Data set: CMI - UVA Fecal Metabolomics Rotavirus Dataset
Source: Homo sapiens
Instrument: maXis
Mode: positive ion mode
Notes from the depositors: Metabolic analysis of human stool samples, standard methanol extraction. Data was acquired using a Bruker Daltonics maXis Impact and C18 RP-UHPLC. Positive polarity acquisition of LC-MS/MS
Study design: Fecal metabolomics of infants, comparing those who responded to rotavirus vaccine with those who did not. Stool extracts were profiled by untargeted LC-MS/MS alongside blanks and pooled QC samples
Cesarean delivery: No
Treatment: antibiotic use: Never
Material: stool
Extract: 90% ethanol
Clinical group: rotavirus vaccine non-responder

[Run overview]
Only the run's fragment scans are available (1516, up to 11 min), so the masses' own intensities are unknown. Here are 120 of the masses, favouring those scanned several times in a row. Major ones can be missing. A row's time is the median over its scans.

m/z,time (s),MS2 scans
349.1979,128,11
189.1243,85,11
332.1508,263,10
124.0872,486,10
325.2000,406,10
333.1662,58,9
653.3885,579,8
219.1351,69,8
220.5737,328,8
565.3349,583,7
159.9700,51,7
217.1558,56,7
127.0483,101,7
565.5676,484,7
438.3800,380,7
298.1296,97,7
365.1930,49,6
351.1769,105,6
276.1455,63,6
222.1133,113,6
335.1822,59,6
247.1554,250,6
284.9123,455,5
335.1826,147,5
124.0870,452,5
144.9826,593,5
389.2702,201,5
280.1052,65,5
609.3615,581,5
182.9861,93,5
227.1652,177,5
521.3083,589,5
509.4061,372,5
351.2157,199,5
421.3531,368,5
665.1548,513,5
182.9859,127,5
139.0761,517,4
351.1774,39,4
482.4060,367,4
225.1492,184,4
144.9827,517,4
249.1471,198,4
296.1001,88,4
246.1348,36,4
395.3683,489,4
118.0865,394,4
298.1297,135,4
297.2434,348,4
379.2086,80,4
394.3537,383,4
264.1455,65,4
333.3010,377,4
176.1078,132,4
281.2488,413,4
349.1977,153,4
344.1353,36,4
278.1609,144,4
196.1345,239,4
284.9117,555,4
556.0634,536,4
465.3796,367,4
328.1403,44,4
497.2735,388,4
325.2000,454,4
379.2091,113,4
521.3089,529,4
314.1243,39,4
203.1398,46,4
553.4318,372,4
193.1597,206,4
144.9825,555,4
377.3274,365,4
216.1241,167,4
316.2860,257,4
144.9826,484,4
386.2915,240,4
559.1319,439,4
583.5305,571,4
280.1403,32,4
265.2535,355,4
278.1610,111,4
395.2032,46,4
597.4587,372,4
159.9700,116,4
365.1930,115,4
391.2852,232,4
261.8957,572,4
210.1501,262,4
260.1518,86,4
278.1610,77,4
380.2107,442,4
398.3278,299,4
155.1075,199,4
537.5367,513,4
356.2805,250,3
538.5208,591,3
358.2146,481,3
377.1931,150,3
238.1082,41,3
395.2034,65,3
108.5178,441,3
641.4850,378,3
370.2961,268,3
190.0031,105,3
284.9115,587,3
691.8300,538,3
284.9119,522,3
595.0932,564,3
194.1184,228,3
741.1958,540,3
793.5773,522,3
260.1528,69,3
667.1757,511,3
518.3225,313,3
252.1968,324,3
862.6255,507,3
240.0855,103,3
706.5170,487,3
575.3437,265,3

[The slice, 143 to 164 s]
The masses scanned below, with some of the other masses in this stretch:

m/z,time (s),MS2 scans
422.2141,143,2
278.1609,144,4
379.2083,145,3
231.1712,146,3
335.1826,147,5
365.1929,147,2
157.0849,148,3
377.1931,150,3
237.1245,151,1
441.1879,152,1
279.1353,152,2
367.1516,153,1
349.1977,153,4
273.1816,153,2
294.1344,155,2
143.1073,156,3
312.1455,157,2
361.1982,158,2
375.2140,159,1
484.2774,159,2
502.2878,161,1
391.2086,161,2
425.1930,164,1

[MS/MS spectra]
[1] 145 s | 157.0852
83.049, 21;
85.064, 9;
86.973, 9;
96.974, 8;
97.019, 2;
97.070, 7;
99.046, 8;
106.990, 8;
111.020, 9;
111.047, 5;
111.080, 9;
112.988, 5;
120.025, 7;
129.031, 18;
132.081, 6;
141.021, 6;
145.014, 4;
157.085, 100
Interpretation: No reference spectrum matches. No formula scored well. Precursor loses CH2O2 to 111.080.

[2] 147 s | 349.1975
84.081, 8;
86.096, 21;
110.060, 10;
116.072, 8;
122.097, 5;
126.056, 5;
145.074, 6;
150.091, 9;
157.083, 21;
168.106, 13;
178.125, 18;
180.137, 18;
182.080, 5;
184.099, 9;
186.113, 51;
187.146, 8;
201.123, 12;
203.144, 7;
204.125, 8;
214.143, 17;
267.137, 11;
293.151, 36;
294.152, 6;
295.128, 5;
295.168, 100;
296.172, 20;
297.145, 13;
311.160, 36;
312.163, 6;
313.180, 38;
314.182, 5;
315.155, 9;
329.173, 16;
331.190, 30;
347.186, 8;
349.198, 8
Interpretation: Ion formula probably C15H29N2O7+. A better scan would help confirm this.

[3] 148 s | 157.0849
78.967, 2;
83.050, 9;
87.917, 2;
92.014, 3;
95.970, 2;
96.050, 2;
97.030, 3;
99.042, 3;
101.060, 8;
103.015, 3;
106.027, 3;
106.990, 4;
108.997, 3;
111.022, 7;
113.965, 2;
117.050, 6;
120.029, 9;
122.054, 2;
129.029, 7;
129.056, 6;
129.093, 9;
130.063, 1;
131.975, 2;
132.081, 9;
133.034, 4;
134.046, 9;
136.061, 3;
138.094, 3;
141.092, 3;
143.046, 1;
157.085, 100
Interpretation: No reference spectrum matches. No formula scored well. Fragments with one fitting formula: 83.050 C5H7O+.

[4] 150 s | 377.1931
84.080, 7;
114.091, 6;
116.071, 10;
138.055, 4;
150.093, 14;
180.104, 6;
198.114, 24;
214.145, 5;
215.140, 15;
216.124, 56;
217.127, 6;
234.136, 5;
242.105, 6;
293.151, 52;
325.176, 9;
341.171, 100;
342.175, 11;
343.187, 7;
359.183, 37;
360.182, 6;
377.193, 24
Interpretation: Likely formula C16H28N2O8 ([M+H]+, ion C16H29N2O8+).
Structure candidates for C16H28N2O8 [M+H]+, most likely first:
CC(C)C(NCC(=O)C(O)C(O)C(O)CO)C(=O)N1CCCC1C(=O)O (in silico) 9%
CC(C)C(NCC1(O)OC(CO)C(O)C1O)C(=O)N1CCCC1C(=O)O (in silico) 5%
something else 86%
Peaks:
114.091 C6H12NO+
116.071 C5H10NO2+
138.055 C7H8NO2+
150.093 C9H12NO+
198.114 C10H16NO3+
214.145 C11H20NO3+
215.140 C10H19N2O3+
216.124 C10H18NO4+
242.105 C11H16NO5+
293.151 C15H21N2O4+
341.171 C16H25N2O6+ (2 H2O lost)
359.183 C16H27N2O7+ (H2O lost)
377.193 C16H29N2O8+ (precursor)

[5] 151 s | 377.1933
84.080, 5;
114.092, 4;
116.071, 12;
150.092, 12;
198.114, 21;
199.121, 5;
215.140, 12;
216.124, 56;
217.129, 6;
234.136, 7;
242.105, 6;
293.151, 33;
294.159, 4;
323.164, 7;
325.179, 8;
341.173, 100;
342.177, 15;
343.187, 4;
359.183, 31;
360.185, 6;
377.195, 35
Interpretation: Likely formula C16H28N2O8 ([M+H]+, ion C16H29N2O8+).
Structure candidates for C16H28N2O8 [M+H]+, most likely first:
CC(C)C(NCC(=O)C(O)C(O)C(O)CO)C(=O)N1CCCC1C(=O)O (in silico) 9%
CC(C)C(NCC1(O)OC(CO)C(O)C1O)C(=O)N1CCCC1C(=O)O (in silico) 5%
something else 86%
Peaks:
114.092 C6H12NO+
116.071 C5H10NO2+
150.092 C9H12NO+
198.114 C10H16NO3+
215.140 C10H19N2O3+
216.124 C10H18NO4+
234.136 C10H20NO5+
293.151 C15H21N2O4+
341.173 C16H25N2O6+ (2 H2O lost)
359.183 C16H27N2O7+ (H2O lost)
377.195 C16H29N2O8+ (precursor)

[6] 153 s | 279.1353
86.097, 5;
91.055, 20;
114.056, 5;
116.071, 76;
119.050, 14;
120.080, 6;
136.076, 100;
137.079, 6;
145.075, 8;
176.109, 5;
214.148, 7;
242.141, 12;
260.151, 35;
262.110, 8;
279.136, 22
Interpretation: [M+H]+ of C14H18N2O4; a weak lead is tyrosyl-proline, NC(Cc1ccc(O)cc1)C(=O)N1CCCC1C(=O)O or something close to it.
Peaks:
86.097 C5H12N+
91.055 C7H7+
114.056 C5H8NO2+
116.071 C5H10NO2+
119.050 C8H7O+
136.076 C8H10NO+
176.109 C11H14NO+
279.136 C14H19N2O4+ (precursor)

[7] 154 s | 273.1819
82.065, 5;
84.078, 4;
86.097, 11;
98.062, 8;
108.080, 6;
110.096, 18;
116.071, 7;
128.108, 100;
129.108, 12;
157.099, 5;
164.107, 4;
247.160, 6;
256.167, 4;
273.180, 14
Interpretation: Ion formula probably C13H25N2O4+. A better scan would help confirm this.
Peaks:
82.065 C5H8N+
86.097 C5H12N+
110.096 C7H12N+
116.071 C5H10NO2+
128.108 C7H14NO+
164.107 C10H14NO+
273.180 C13H25N2O4+ (precursor)

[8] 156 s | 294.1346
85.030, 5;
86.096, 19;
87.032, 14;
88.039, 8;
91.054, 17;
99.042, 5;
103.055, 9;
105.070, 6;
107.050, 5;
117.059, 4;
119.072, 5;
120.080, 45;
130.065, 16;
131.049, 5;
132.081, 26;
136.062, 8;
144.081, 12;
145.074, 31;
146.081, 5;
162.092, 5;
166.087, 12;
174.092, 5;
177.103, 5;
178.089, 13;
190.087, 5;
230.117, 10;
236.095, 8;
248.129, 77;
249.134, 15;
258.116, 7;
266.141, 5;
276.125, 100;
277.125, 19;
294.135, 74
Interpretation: Composition C15H20NO5+; not identified further.
Peaks:
86.096 C5H12N+
88.039 C3H6NO2+
91.054 C7H7+
103.055 C8H7+
105.070 C8H9+
107.050 C7H7O+
130.065 C9H8N+
131.049 C9H7O+
132.081 C9H10N+
136.062 C4H10NO4+
144.081 C10H10N+
146.081 C6H12NO3+
162.092 C10H12NO+
166.087 C9H12NO2+
174.092 C11H12NO+
190.087 C11H12NO2+
248.129 C14H18NO3+ (CH2O2 lost)
266.141 C14H20NO4+ (CO lost)
276.125 C15H18NO4+ (H2O lost)
294.135 C15H20NO5+ (precursor)

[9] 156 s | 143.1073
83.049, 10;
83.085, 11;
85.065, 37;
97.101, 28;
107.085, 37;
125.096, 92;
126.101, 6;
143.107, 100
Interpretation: Likely formula C8H14O2 ([M+H]+, ion C8H15O2+).
Peaks:
83.049 C5H7O+ (C3H8O lost)
83.085 C6H11+ (C2H4O2 lost)
85.065 C5H9O+ (C3H6O lost)
97.101 C7H13+ (CH2O2 lost)
107.085 C8H11+ (2 H2O lost)
125.096 C8H13O+ (H2O lost)
143.107 C8H15O2+ (precursor)

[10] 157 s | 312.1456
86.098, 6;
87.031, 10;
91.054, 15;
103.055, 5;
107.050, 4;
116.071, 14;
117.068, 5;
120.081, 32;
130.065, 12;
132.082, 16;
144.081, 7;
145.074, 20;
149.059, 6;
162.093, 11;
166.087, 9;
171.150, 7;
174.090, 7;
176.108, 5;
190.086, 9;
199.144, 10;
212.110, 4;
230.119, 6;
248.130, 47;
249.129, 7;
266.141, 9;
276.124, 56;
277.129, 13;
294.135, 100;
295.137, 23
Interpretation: Likely formula C15H21NO6 ([M+H]+, ion C15H22NO6+).
Structure candidates for C15H21NO6 [M+H]+, most likely first:
CC1OC(O)(CNC(Cc2ccccc2)C(=O)O)C(O)C1O (in silico) 13%
something else 87%
Peaks:
86.098 C5H12N+
91.054 C7H7+
103.055 C8H7+
107.050 C7H7O+
116.071 C5H10NO2+
120.081 C8H10N+
130.065 C9H8N+
132.082 C9H10N+
144.081 C10H10N+
162.093 C10H12NO+
166.087 C9H12NO2+
176.108 C11H14NO+
230.119 C14H16NO2+
248.130 C14H18NO3+ (CH2O2 + H2O lost)
266.141 C14H20NO4+ (CH2O2 lost)
276.124 C15H18NO4+ (2 H2O lost)
294.135 C15H20NO5+ (H2O lost)

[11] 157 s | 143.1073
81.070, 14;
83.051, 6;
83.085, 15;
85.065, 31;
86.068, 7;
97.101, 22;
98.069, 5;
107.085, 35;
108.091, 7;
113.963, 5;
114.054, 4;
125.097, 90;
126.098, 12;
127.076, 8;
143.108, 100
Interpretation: Composition C8H15O2+; not identified further. A better scan would help confirm this.
Peaks:
81.070 C6H9+ (C2H6O2 lost)
85.065 C5H9O+ (C3H6O lost)
97.101 C7H13+ (CH2O2 lost)
125.097 C8H13O+ (H2O lost)
127.076 C7H11O2+ (CH4 lost)
143.108 C8H15O2+ (precursor)

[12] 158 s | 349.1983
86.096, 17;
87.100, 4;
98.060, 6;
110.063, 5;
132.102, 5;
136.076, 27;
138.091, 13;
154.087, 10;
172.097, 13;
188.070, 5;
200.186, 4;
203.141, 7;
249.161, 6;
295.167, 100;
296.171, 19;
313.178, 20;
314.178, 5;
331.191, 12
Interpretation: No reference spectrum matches. Tentative formulas, best first: C15H29N2O7+, score 0.83. If right, neutral C15H28N2O7, [M+H]+. If C15H29N2O7+: assigned ions: 313.178 C15H25N2O5+, 295.167 C15H23N2O4+, 249.161 C14H21N2O2+, 154.087 C8H12NO2+, 136.076 C8H10NO+, 132.102 C6H14NO2+, 98.060 C5H8NO+, 86.096 C5H12N+. Precursor loses 2 H2O to 313.178, 3 H2O to 295.167.

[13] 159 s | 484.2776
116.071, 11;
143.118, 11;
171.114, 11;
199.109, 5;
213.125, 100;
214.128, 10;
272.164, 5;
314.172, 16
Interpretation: Likely formula C22H37N5O7 ([M+H]+, ion C22H38N5O7+).
Peaks:
116.071 C5H10NO2+
143.118 C7H15N2O+
171.114 C8H15N2O2+
199.109 C9H15N2O3+
213.125 C10H17N2O3+
314.172 C14H24N3O5+

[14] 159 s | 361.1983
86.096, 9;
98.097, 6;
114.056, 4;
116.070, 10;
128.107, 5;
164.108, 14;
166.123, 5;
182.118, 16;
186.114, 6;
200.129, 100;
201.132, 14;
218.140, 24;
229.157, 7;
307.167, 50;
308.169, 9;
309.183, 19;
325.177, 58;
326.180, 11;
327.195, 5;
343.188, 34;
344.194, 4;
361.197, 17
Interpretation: Likely formula C16H28N2O7 ([M+H]+, ion C16H29N2O7+).
Peaks:
86.096 C5H12N+
98.097 C6H12N+
114.056 C5H8NO2+
116.070 C5H10NO2+
128.107 C7H14NO+
164.108 C10H14NO+
166.123 C10H16NO+
182.118 C10H16NO2+
186.114 C9H16NO3+
200.129 C10H18NO3+
218.140 C10H20NO4+
307.167 C16H23N2O4+ (3 H2O lost)
325.177 C16H25N2O5+ (2 H2O lost)
343.188 C16H27N2O6+ (H2O lost)
361.197 C16H29N2O7+ (precursor)

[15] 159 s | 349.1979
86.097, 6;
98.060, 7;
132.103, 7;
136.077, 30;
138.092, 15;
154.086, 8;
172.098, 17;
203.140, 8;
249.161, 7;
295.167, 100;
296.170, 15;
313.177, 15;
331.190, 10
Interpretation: Best formula C15H28N2O7 as [M+H]+; not identified further.
Peaks:
86.097 C5H12N+
98.060 C5H8NO+
132.103 C6H14NO2+
136.077 C8H10NO+
138.092 C8H12NO+
154.086 C8H12NO2+
172.098 C8H14NO3+
203.140 C9H19N2O3+
249.161 C14H21N2O2+
295.167 C15H23N2O4+ (3 H2O lost)
313.177 C15H25N2O5+ (2 H2O lost)
331.190 C15H27N2O6+ (H2O lost)

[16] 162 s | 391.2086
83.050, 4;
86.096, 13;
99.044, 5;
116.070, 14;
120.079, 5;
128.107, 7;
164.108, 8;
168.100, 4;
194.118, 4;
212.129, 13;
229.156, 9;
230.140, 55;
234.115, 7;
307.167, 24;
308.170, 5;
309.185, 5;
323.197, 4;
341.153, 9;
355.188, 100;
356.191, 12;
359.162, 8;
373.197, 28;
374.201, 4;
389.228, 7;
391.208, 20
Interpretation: Likely formula C17H30N2O8 ([M+H]+, ion C17H31N2O8+). Class: Carboxylic acids and derivatives.
Structure candidates for C17H30N2O8 [M+H]+, most likely first:
CC(C)CC(NCC(=O)C(O)C(O)C(O)CO)C(=O)N1CCCC1C(=O)O (in silico) 17%
CCC(C)C(NCC(=O)C(O)C(O)C(O)CO)C(=O)N1CCCC1C(=O)O (in silico) 3%
something else 80%
Peaks:
83.050 C5H7O+
86.096 C5H12N+
99.044 C5H7O2+
128.107 C7H14NO+
164.108 C10H14NO+
194.118 C11H16NO2+
212.129 C11H18NO3+
229.156 C11H21N2O3+
230.140 C11H20NO4+
307.167 C16H23N2O4+
355.188 C17H27N2O6+ (2 H2O lost)
373.197 C17H29N2O7+ (H2O lost)
391.208 C17H31N2O8+ (precursor)

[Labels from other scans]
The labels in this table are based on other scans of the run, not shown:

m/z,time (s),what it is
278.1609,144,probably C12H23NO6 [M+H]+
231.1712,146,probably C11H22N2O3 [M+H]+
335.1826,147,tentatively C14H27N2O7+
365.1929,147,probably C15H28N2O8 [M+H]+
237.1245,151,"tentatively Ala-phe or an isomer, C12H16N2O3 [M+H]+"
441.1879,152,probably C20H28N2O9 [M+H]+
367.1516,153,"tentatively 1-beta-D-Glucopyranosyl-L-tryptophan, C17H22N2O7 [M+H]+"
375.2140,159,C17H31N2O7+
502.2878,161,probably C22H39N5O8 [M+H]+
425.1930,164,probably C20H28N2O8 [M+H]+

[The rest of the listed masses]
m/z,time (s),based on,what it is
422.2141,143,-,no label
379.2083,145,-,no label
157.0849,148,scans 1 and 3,no label
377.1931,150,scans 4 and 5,probably C16H28N2O8 [M+H]+
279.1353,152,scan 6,"tentatively tyrosyl-proline or an isomer, C14H18N2O4 [M+H]+"
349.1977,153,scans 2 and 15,probably C15H28N2O7 [M+H]+
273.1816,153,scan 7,tentatively C13H25N2O4+
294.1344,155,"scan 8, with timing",probably [M+H-H2O]+ of the molecule that gives 312.1455 (C15H21NO6)
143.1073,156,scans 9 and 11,probably C8H14O2 [M+H]+
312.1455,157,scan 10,probably C15H21NO6 [M+H]+
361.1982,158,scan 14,probably C16H28N2O7 [M+H]+
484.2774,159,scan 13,probably C22H37N5O7 [M+H]+
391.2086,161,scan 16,probably C17H30N2O8 [M+H]+

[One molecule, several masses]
- At 157 s, 2 masses probably come from one molecule, C15H21NO6: 312.1455 [M+H]+ and 294.1344 [M+H-H2O]+.